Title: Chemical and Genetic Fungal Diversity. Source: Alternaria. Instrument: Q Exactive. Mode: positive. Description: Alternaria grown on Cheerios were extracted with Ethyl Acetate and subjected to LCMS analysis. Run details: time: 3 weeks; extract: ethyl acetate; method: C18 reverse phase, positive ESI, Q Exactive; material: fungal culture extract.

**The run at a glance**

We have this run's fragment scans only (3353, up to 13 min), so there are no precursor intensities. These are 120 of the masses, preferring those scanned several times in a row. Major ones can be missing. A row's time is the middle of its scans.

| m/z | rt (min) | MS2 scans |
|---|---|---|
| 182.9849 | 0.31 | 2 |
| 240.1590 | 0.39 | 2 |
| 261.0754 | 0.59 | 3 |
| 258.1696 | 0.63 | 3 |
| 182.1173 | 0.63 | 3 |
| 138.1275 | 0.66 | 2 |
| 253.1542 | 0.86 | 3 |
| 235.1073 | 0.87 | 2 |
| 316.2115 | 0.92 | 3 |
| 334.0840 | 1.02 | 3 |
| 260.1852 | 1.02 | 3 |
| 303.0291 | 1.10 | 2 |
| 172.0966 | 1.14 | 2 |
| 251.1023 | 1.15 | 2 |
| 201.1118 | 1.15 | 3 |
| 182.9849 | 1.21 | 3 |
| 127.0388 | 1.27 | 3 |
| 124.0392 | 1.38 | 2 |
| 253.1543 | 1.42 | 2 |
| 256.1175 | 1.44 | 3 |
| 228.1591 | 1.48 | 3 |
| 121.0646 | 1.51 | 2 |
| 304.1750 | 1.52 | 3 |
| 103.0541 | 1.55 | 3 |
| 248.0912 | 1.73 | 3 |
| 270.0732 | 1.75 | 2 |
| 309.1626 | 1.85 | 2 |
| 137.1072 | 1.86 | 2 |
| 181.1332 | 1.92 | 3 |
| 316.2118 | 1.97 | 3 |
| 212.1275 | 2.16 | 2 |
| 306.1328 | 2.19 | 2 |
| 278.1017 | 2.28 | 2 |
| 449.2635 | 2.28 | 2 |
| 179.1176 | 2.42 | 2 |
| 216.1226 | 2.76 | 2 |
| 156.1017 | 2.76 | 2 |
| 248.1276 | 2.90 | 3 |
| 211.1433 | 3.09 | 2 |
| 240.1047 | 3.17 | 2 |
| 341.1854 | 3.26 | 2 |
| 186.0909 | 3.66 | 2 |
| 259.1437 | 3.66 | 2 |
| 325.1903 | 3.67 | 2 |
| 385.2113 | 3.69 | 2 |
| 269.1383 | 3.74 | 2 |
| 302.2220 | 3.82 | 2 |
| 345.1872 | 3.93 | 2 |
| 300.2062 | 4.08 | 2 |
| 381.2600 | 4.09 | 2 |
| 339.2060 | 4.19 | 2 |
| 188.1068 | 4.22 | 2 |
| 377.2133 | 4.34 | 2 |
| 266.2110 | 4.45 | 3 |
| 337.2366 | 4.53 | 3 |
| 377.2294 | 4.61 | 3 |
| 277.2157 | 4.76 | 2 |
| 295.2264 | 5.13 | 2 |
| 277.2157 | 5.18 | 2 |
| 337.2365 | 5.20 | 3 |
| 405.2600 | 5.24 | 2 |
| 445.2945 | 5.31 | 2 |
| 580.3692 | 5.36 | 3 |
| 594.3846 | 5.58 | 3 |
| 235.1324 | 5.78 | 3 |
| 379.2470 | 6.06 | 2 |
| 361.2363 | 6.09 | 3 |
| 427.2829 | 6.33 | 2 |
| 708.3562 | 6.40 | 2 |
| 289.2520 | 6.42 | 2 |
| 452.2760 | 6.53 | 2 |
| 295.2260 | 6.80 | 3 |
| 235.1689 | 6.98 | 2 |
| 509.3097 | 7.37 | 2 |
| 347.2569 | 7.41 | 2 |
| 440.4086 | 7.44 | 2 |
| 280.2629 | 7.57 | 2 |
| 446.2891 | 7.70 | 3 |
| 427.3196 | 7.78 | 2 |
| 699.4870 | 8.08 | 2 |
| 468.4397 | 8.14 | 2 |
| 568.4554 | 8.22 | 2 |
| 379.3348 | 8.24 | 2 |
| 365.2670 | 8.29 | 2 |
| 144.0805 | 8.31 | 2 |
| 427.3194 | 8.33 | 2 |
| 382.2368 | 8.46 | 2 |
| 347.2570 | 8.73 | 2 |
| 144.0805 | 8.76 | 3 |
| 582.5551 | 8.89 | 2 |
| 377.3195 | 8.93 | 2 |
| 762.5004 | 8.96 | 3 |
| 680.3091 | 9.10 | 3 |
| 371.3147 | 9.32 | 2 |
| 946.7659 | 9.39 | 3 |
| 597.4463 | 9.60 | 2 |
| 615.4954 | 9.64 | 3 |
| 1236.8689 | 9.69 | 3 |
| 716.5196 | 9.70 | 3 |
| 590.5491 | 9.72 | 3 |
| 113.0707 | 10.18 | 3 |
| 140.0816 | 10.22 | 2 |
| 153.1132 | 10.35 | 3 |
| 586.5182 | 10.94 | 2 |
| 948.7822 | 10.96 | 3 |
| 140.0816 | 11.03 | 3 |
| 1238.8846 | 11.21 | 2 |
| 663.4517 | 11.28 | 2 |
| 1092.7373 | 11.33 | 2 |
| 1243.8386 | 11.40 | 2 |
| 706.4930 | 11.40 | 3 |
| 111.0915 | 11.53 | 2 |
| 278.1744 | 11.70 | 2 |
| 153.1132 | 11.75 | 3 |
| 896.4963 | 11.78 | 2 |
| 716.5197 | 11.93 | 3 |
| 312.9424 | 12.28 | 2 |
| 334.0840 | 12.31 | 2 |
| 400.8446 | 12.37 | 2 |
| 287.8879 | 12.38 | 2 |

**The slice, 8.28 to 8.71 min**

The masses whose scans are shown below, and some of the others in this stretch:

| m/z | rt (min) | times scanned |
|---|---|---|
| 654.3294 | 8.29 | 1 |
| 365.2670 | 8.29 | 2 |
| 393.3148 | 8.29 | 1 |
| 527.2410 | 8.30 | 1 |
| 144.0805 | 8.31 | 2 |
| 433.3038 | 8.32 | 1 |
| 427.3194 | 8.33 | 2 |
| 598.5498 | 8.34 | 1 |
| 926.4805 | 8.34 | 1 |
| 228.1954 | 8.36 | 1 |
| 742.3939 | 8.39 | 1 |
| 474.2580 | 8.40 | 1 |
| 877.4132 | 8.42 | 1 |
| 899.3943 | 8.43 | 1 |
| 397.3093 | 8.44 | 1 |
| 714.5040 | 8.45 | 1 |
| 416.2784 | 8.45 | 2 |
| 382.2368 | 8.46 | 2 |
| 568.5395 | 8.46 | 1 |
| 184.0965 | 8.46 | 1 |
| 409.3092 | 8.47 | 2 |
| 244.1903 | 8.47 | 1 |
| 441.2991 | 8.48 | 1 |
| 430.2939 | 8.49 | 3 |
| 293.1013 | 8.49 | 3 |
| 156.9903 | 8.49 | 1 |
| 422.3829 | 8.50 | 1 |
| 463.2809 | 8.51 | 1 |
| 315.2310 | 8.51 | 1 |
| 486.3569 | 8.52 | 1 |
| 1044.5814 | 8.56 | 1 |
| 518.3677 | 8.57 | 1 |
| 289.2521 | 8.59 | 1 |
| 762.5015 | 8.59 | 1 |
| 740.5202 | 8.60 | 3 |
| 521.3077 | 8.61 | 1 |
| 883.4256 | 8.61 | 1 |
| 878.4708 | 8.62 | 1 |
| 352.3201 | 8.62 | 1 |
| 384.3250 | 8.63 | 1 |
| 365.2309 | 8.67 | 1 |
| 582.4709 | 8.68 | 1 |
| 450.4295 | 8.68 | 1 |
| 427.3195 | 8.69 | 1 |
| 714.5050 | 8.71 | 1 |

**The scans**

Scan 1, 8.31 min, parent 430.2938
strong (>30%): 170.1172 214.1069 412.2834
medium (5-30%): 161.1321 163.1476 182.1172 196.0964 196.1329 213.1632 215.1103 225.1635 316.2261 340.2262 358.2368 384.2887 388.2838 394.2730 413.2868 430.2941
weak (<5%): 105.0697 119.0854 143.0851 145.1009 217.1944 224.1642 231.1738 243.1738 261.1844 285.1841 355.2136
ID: [M+H]+ of C26H39NO4; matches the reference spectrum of CCC(C)c1c(O)c(C(=O)C2C3C(C)CC(C)CC3C=CC2C2(C)OC2C)c(O)n1C.
Peak assignments: 105.0697 C8H9+; 119.0854 C9H11+; 143.0851 C11H11+; 145.1009 C11H13+; 161.1321 C12H17+; 163.1476 C12H19+; 170.1172 C9H16NO2+ (piece *c1c(O)c(C(C)CC)n(C)c1O); 182.1172 C10H16NO2+; 196.0964 C10H14NO3+ (piece *C(=O)c1c(O)c(C(C)CC)n(C)c1O); 196.1329 C11H18NO2+; 213.1632 C16H21+; 214.1069 C10H16NO4+; 217.1944 C16H25+; 224.1642 C13H22NO2+; 225.1635 C17H21+; 231.1738 C16H23O+; 243.1738 C17H23O+; 261.1844 C17H25O2+ (piece *C(=O)C1C2C(C)CC(C)CC2C=CC1C1(C)OC1C); 285.1841 C19H25O2+; 316.2261 C20H30NO2+; 340.2262 C22H30NO2+; 358.2368 C22H32NO3+ (piece *C1C=CC2CC(C)CC(C)C2C1C(=O)c1c(O)c(C(C)CC)n(C)c1O); 384.2887 C25H38NO2+; 388.2838 C24H38NO3+; 394.2730 C26H36NO2+; 412.2834 C26H38NO3+; 430.2941 precursor

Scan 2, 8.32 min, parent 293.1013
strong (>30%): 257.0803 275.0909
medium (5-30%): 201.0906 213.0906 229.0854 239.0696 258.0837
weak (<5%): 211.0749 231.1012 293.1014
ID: Altenuene, C15H16O6, [M+H]+, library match (level 2). SMILES COc1cc(O)c2c(c1)C1=CC(O)C(O)CC1(C)OC2=O. Belongs to Organoheterocyclic compounds > Benzopyrans.
Peak assignments: 201.0906 C13H13O2+; 211.0749 C14H11O2+; 213.0906 C14H13O2+; 229.0854 C14H13O3+; 231.1012 C14H15O3+; 239.0696 C15H11O3+; 257.0803 C15H13O4+; 275.0909 C15H15O5+; 293.1014 precursor

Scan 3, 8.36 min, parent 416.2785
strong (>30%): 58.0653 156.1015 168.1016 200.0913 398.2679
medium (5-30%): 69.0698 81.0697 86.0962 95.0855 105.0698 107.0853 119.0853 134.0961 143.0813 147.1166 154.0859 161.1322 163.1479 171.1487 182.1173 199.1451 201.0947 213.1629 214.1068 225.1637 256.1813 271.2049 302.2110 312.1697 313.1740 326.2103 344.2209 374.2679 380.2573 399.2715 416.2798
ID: Level 3: related to the [M+H]+ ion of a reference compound, CCC(C)c1c(O)c(C(=O)C2C3C(C)CC(C)CC3C=CC2C2(C)OC2C)c(O)n1C, with -CH2 (-14.0157 Da). 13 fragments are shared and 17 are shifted. Likely C25H37NO4, observed as [M+H]+. The scaffold is a hypothesis.
Peak assignments: 69.0698 C5H9+; 81.0697 C6H9+; 86.0962 C5H12N+; 95.0855 C7H11+; 105.0698 C8H9+; 107.0853 C8H11+; 119.0853 C9H11+; 147.1166 C11H15+; 154.0859 C8H12NO2+; 156.1015 C8H14NO2+; 161.1322 C12H17+; 163.1479 C12H19+; 168.1016 C9H14NO2+; 182.1173 C10H16NO2+; 200.0913 C9H14NO4+; 213.1629 C16H21+; 214.1068 C10H16NO4+; 225.1637 C17H21+; 302.2110 C19H28NO2+; 326.2103 C21H28NO2+; 344.2209 C21H30NO3+; 374.2679 C23H36NO3+; 380.2573 C25H34NO2+; 398.2679 C25H36NO3+; 416.2798 precursor

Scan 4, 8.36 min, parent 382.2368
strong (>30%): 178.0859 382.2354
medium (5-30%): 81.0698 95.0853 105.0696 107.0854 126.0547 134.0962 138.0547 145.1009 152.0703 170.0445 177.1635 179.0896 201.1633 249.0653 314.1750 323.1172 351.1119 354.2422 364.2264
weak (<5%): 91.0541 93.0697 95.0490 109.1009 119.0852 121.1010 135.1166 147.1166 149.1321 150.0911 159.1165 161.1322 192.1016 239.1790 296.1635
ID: The ion is C24H32NO3+.
Peak assignments: 81.0698 C6H9+; 91.0541 C7H7+; 95.0853 C7H11+; 105.0696 C8H9+; 107.0854 C8H11+; 121.1010 C9H13+; 126.0547 C6H8NO2+; 134.0962 C9H12N+; 138.0547 C7H8NO2+; 145.1009 C11H13+; 152.0703 C8H10NO2+; 161.1322 C12H17+; 177.1635 C13H21+; 178.0859 C10H12NO2+; 192.1016 C11H14NO2+; 201.1633 C15H21+; 296.1635 C19H22NO2+; 314.1750 C19H24NO3+; 354.2422 C23H32NO2+; 364.2264 C24H30NO2+; 382.2354 precursor
Ranked candidates: CC=CC=CC1C=CC2CC(C)CCC2C1(C)C(=O)c1c(O)[nH]c(C(C)O)c1O as [M+H-H2O]+: 0.06; CC=CC=CC1C=CC2CC(C)CCC2C1(C)C(=O)C1=C(O)C(=CC)NC1=O as [M+H]+ (in silico): 0.04; none of these: 0.90

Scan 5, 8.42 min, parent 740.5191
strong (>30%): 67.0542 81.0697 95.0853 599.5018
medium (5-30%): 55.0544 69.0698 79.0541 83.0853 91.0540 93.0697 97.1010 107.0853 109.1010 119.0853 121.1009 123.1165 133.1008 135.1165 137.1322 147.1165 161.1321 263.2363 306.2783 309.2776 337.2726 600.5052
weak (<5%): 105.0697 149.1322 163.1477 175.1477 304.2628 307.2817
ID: PE 36:4, C41H74NO8P, [M+H]+; phosphatidylethanolamine by its class-specific fragments.
Peak assignments: 55.0544 C4H7+; 67.0542 C5H7+; 69.0698 C5H9+; 79.0541 C6H7+; 81.0697 C6H9+; 83.0853 C6H11+; 91.0540 C7H7+; 93.0697 C7H9+; 95.0853 C7H11+; 97.1010 C7H13+; 105.0697 C8H9+; 107.0853 C8H11+; 109.1010 C8H13+; 119.0853 C9H11+; 121.1009 C9H13+; 123.1165 C9H15+; 133.1008 C10H13+; 135.1165 C10H15+; 137.1322 C10H17+; 147.1165 C11H15+; 149.1322 C11H17+; 161.1321 C12H17+; 175.1477 C13H19+; 263.2363 C18H31O+; 306.2783 C20H36NO+; 309.2776 C20H37O2+; 337.2726 C21H37O3+; 599.5018 C39H67O4+

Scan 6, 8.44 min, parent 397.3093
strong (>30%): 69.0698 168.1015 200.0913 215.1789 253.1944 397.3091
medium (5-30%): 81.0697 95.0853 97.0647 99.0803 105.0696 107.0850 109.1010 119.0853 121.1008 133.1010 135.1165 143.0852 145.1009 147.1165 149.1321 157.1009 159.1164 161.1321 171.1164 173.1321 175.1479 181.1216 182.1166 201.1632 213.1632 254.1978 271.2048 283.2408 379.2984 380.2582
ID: The ion is C27H41O2+.
Peak assignments: 69.0698 C5H9+; 81.0697 C6H9+; 95.0853 C7H11+; 97.0647 C6H9O+; 99.0803 C6H11O+; 105.0696 C8H9+; 107.0850 C8H11+; 109.1010 C8H13+; 119.0853 C9H11+; 121.1008 C9H13+; 133.1010 C10H13+; 135.1165 C10H15+; 143.0852 C11H11+; 145.1009 C11H13+; 147.1165 C11H15+; 149.1321 C11H17+; 157.1009 C12H13+; 159.1164 C12H15+; 161.1321 C12H17+; 171.1164 C13H15+; 173.1321 C13H17+; 175.1479 C13H19+; 181.1216 C11H17O2+; 201.1632 C15H21+; 213.1632 C16H21+; 215.1789 C16H23+; 253.1944 C19H25+; 271.2048 C19H27O+; 283.2408 C21H31+; 379.2984 C27H39O+; 397.3091 precursor
Ranked candidates: diosgenin, CC1CCC2(OC1)OC1CC3C4CC=C5CC(O)CCC5(C)C4CCC3(C)C1C2C as [M+H-H2O]+: 0.24; Spirosta-3,5-diene, CC1CCC2(OC1)OC1CC3C4CC=C5C=CCCC5(C)C4CCC3(C)C1C2C as [M+H]+: 0.07; C=C1C2CC3C(CCC4CC(O)CCC43C)C2CC2OC3(CCC(C)CO3)C(C)C12 as [M+H-H2O]+: 0.04; Chlorogenin, CC1CCC2(OC1)OC1CC3C4CC(O)C5CC(O)CCC5(C)C4CCC3(C)C1C2C as [M+H-2H2O]+: 0.04; none of these: 0.61

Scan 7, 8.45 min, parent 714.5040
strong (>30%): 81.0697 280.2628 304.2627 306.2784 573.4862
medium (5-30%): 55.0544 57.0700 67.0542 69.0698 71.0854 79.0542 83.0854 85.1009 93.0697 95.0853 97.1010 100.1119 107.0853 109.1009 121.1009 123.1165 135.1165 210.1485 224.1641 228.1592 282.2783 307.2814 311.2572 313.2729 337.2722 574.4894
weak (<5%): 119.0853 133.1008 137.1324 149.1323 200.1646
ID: Fragments are those of a phosphatidylethanolamine. Mass fits PE 34:3, C39H72NO8P, as [M+H]+.
Peak assignments: 55.0544 C4H7+; 57.0700 C4H9+; 67.0542 C5H7+; 69.0698 C5H9+; 71.0854 C5H11+; 79.0542 C6H7+; 81.0697 C6H9+; 83.0854 C6H11+; 85.1009 C6H13+; 93.0697 C7H9+; 95.0853 C7H11+; 97.1010 C7H13+; 100.1119 C6H14N+; 107.0853 C8H11+; 109.1009 C8H13+; 119.0853 C9H11+; 121.1009 C9H13+; 123.1165 C9H15+; 133.1008 C10H13+; 135.1165 C10H15+; 137.1324 C10H17+; 149.1323 C11H17+; 200.1646 C11H22NO2+; 210.1485 C12H20NO2+; 224.1641 C13H22NO2+; 228.1592 C12H22NO3+; 280.2628 C18H34NO+; 282.2783 C18H36NO+; 304.2627 C20H34NO+; 306.2784 C20H36NO+; 311.2572 C19H35O3+; 313.2729 C19H37O3+; 337.2722 C21H37O3+; 573.4862 C37H65O4+

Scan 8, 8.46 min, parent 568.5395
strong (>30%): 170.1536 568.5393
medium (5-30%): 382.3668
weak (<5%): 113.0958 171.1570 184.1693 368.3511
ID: Formula C34H69N3O3 ([M+H]+), rings plus double bonds: 2. No structure assigned.
Peak assignments: 170.1536 C10H20NO+; 184.1693 C11H22NO+; 382.3668 C24H48NO2+; 568.5393 precursor

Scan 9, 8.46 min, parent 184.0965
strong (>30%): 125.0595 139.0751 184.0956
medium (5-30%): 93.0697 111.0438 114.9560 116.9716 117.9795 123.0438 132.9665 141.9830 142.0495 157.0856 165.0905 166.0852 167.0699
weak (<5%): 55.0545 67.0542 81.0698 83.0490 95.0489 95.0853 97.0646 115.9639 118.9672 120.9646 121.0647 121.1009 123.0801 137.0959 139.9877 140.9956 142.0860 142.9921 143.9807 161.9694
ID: The ion is C9H14NO3+.
Peak assignments: 55.0545 C4H7+; 67.0542 C5H7+; 81.0698 C6H9+; 83.0490 C5H7O+; 93.0697 C7H9+; 95.0489 C6H7O+; 95.0853 C7H11+; 97.0646 C6H9O+; 111.0438 C6H7O2+; 121.0647 C8H9O+; 123.0438 C7H7O2+; 123.0801 C8H11O+; 125.0595 C7H9O2+; 139.0751 C8H11O2+; 142.0495 C6H8NO3+; 142.0860 C7H12NO2+; 157.0856 C8H13O3+; 166.0852 C9H12NO2+; 167.0699 C9H11O3+; 184.0956 precursor

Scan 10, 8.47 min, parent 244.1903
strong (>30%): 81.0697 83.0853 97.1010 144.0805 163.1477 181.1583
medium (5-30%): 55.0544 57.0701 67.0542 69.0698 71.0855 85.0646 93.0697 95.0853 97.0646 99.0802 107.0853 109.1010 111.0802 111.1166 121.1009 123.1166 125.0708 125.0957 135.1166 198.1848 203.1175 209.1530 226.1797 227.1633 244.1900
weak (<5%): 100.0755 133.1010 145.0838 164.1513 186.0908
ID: Ion C13H26NO3+, likely [M+H]+ of C13H25NO3; structure open. Class: Fatty Acyls.
Peak assignments: 55.0544 C4H7+; 57.0701 C4H9+; 67.0542 C5H7+; 69.0698 C5H9+; 71.0855 C5H11+; 81.0697 C6H9+; 83.0853 C6H11+; 85.0646 C5H9O+; 93.0697 C7H9+; 95.0853 C7H11+; 97.0646 C6H9O+; 97.1010 C7H13+; 99.0802 C6H11O+; 100.0755 C5H10NO+; 107.0853 C8H11+; 109.1010 C8H13+; 111.0802 C7H11O+; 111.1166 C8H15+; 121.1009 C9H13+; 123.1166 C9H15+; 125.0957 C8H13O+; 133.1010 C10H13+; 135.1166 C10H15+; 163.1477 C12H19+; 181.1583 C12H21O+; 198.1848 C12H24NO+; 209.1530 C13H21O2+; 226.1797 C13H24NO2+; 227.1633 C13H23O3+; 244.1900 precursor
Ranked candidates for C13H25NO3 [M+H]+: 13-amino-13-oxotridecanoic acid, NC(=O)CCCCCCCCCCCC(=O)O (in silico): 0.13; none of these: 0.87

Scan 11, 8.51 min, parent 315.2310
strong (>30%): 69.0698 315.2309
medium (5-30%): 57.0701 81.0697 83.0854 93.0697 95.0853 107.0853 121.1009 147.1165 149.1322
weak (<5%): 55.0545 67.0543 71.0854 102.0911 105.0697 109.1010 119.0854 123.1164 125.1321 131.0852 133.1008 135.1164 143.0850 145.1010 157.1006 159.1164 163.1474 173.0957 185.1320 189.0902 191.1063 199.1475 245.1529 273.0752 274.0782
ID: The ion is C21H31O2+.
Peak assignments: 55.0545 C4H7+; 57.0701 C4H9+; 67.0543 C5H7+; 69.0698 C5H9+; 71.0854 C5H11+; 81.0697 C6H9+; 83.0854 C6H11+; 93.0697 C7H9+; 95.0853 C7H11+; 105.0697 C8H9+; 107.0853 C8H11+; 109.1010 C8H13+; 119.0854 C9H11+; 121.1009 C9H13+; 123.1164 C9H15+; 125.1321 C9H17+; 131.0852 C10H11+; 133.1008 C10H13+; 135.1164 C10H15+; 143.0850 C11H11+; 145.1010 C11H13+; 147.1165 C11H15+; 149.1322 C11H17+; 157.1006 C12H13+; 159.1164 C12H15+; 163.1474 C12H19+; 173.0957 C12H13O+; 185.1320 C14H17+; 189.0902 C12H13O2+; 191.1063 C12H15O2+; 199.1475 C15H19+; 245.1529 C16H21O2+; 315.2309 precursor

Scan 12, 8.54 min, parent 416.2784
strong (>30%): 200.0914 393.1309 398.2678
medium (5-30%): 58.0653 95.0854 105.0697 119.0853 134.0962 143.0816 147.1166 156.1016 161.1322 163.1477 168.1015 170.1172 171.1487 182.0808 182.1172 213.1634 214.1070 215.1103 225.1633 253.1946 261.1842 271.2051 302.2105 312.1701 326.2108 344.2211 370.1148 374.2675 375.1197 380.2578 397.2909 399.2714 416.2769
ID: Ion C25H38NO4+, likely [M+H]+ of C25H37NO4; structure open.
Peak assignments: 58.0653 C3H8N+; 95.0854 C7H11+; 105.0697 C8H9+; 119.0853 C9H11+; 134.0962 C9H12N+; 147.1166 C11H15+; 156.1016 C8H14NO2+; 161.1322 C12H17+; 163.1477 C12H19+; 168.1015 C9H14NO2+; 170.1172 C9H16NO2+; 182.0808 C9H12NO3+; 182.1172 C10H16NO2+; 200.0914 C9H14NO4+; 213.1634 C16H21+; 214.1070 C10H16NO4+; 225.1633 C17H21+; 253.1946 C19H25+; 261.1842 C17H25O2+; 271.2051 C19H27O+; 302.2105 C19H28NO2+; 326.2108 C21H28NO2+; 344.2211 C21H30NO3+; 374.2675 C23H36NO3+; 380.2578 C25H34NO2+; 398.2678 C25H36NO3+; 416.2769 precursor
Ranked candidates for C25H37NO4 [M+H]+: CC1CC(C)C2C(C=CC(C3(C)OC3C)C2C(=O)C2=C(O)C(C(C)C)N(C)C2=O)C1: 0.26; none of these: 0.74

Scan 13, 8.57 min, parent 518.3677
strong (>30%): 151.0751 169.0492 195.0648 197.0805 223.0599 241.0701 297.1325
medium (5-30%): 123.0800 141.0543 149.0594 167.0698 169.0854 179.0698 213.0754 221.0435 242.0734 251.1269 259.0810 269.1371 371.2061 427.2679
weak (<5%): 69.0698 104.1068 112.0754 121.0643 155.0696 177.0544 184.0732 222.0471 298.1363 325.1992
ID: Ion C27H52NO8+, likely [M+NH4]+ of C27H48O8; structure open.
Peak assignments: 121.0643 C8H9O+; 123.0800 C8H11O+; 141.0543 C7H9O3+; 149.0594 C9H9O2+; 151.0751 C9H11O2+; 155.0696 C8H11O3+; 167.0698 C9H11O3+; 169.0492 C8H9O4+; 169.0854 C9H13O3+; 177.0544 C10H9O3+; 179.0698 C10H11O3+; 195.0648 C10H11O4+; 197.0805 C10H13O4+; 213.0754 C10H13O5+; 221.0435 C11H9O5+; 223.0599 C11H11O5+; 241.0701 C11H13O6+; 251.1269 C14H19O4+; 259.0810 C11H15O7+; 269.1371 C14H21O5+

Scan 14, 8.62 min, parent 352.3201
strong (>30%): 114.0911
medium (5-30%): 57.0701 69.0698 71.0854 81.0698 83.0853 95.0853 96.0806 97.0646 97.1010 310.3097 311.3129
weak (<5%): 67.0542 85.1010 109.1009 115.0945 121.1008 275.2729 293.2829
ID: The ion is C22H42NO2+.
Peak assignments: 57.0701 C4H9+; 69.0698 C5H9+; 71.0854 C5H11+; 81.0698 C6H9+; 83.0853 C6H11+; 95.0853 C7H11+; 96.0806 C6H10N+; 97.0646 C6H9O+; 97.1010 C7H13+; 109.1009 C8H13+; 114.0911 C6H12NO+; 310.3097 C20H40NO+

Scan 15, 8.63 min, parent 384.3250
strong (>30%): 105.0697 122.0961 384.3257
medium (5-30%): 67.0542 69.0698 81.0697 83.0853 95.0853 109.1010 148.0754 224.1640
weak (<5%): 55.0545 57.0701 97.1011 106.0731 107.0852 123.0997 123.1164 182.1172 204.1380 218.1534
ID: Ion C26H42NO+, likely [M+H]+ of C26H41NO; structure open. Class: Fatty Acyls.
Peak assignments: 55.0545 C4H7+; 67.0542 C5H7+; 69.0698 C5H9+; 81.0697 C6H9+; 83.0853 C6H11+; 95.0853 C7H11+; 97.1011 C7H13+; 105.0697 C8H9+; 109.1010 C8H13+; 122.0961 C8H12N+; 123.1164 C9H15+; 148.0754 C9H10NO+; 384.3257 precursor

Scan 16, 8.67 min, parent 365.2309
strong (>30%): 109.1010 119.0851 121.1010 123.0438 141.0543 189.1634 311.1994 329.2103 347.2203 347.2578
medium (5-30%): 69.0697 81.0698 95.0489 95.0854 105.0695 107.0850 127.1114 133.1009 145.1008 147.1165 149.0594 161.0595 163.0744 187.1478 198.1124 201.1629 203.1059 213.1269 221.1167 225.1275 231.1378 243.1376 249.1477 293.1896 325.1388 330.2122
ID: The ion is C21H33O5+.
Peak assignments: 69.0697 C5H9+; 81.0698 C6H9+; 95.0489 C6H7O+; 95.0854 C7H11+; 105.0695 C8H9+; 107.0850 C8H11+; 109.1010 C8H13+; 119.0851 C9H11+; 121.1010 C9H13+; 123.0438 C7H7O2+; 127.1114 C8H15O+; 133.1009 C10H13+; 141.0543 C7H9O3+; 145.1008 C11H13+; 147.1165 C11H15+; 149.0594 C9H9O2+; 161.0595 C10H9O2+; 163.0744 C10H11O2+; 187.1478 C14H19+; 189.1634 C14H21+; 201.1629 C15H21+; 203.1059 C13H15O2+; 221.1167 C13H17O3+; 231.1378 C15H19O2+; 249.1477 C15H21O3+; 293.1896 C21H25O+; 311.1994 C21H27O2+; 329.2103 C21H29O3+; 347.2203 C21H31O4+

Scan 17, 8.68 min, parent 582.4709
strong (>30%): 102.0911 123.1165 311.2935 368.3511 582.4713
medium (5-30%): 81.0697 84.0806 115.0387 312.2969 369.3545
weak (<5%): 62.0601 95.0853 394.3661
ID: The ion is C34H64NO6+.
Peak assignments: 81.0697 C6H9+; 84.0806 C5H10N+; 102.0911 C5H12NO+; 115.0387 C5H7O3+; 123.1165 C9H15+; 311.2935 C20H39O2+; 368.3511 C23H46NO2+; 394.3661 C25H48NO2+; 582.4713 precursor

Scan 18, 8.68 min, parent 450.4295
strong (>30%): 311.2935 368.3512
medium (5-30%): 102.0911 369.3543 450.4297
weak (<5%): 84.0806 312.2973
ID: The ion is C29H56NO2+.
Peak assignments: 84.0806 C5H10N+; 102.0911 C5H12NO+; 311.2935 C20H39O2+; 368.3512 C23H46NO2+; 450.4297 precursor

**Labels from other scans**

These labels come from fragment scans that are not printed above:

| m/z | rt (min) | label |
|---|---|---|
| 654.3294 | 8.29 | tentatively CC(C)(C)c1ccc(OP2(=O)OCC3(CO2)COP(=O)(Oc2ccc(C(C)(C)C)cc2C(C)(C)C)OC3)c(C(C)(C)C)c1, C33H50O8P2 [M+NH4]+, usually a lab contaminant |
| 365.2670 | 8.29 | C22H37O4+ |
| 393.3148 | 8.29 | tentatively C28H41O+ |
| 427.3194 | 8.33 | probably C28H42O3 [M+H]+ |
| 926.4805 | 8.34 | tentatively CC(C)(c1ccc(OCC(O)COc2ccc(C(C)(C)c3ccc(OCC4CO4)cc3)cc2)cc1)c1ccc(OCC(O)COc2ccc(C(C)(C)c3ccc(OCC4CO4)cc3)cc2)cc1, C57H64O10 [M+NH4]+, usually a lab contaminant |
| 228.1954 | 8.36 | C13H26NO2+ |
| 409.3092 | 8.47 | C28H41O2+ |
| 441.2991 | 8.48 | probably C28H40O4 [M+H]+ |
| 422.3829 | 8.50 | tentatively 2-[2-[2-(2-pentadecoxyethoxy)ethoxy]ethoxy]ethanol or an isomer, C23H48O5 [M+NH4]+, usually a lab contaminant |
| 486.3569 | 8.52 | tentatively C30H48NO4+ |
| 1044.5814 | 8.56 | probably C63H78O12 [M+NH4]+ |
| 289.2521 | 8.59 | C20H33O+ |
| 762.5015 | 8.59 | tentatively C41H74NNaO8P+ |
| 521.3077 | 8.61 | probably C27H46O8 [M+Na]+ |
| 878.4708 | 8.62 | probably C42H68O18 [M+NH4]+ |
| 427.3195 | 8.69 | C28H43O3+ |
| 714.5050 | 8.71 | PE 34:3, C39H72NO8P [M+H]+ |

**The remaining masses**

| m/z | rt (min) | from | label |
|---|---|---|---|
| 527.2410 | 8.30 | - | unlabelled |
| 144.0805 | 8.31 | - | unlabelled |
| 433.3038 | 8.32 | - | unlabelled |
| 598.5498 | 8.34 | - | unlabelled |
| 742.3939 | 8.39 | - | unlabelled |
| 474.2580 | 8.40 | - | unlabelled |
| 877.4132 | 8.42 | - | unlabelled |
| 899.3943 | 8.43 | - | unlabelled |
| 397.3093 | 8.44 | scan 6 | C27H41O2+ |
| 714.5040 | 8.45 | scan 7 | PE 34:3, C39H72NO8P [M+H]+ |
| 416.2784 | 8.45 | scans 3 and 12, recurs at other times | probably C25H37NO4 [M+H]+ (perhaps background, or a peak's tail) |
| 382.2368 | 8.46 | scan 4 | C24H32NO3+ |
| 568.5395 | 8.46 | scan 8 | probably C34H69N3O3 [M+H]+ |
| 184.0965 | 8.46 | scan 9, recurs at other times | C9H14NO3+ (perhaps background, or a peak's tail) |
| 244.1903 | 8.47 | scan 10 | probably C13H25NO3 [M+H]+ |
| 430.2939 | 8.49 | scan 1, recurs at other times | putatively CCC(C)c1c(O)c(C(=O)C2C3C(C)CC(C)CC3C=CC2C2(C)OC2C)c(O)n1C, C26H39NO4 [M+H]+ (perhaps background, or a peak's tail) |
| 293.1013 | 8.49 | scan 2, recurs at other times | putatively Altenuene, C15H16O6 [M+H]+ (perhaps background, or a peak's tail) |
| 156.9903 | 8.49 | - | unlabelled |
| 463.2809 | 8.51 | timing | probably [M+Na]+ of the molecule that gives 441.2991 (C28H40O4) |
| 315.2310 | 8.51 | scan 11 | C21H31O2+ |
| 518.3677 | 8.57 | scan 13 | probably C27H48O8 [M+NH4]+ |
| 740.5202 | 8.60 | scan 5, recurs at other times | PE 36:4, C41H74NO8P [M+H]+ (perhaps background, or a peak's tail) |
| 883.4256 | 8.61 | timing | probably [M+Na]+ of the molecule that gives 878.4708 (C42H68O18) |
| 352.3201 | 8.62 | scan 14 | C22H42NO2+ |
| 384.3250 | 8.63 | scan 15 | probably C26H41NO [M+H]+ |
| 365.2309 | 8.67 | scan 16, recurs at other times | C21H33O5+ (perhaps background, or a peak's tail) |
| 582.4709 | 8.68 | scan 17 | C34H64NO6+ |
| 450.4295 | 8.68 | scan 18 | C29H56NO2+ |

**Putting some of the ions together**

- At 8.48 min, 2 masses probably come from one molecule, C28H40O4: 441.2991 [M+H]+ and 463.2809 [M+Na]+.
- At 8.62 min, 2 masses probably come from one molecule, C42H68O18: 878.4708 [M+NH4]+ and 883.4256 [M+Na]+.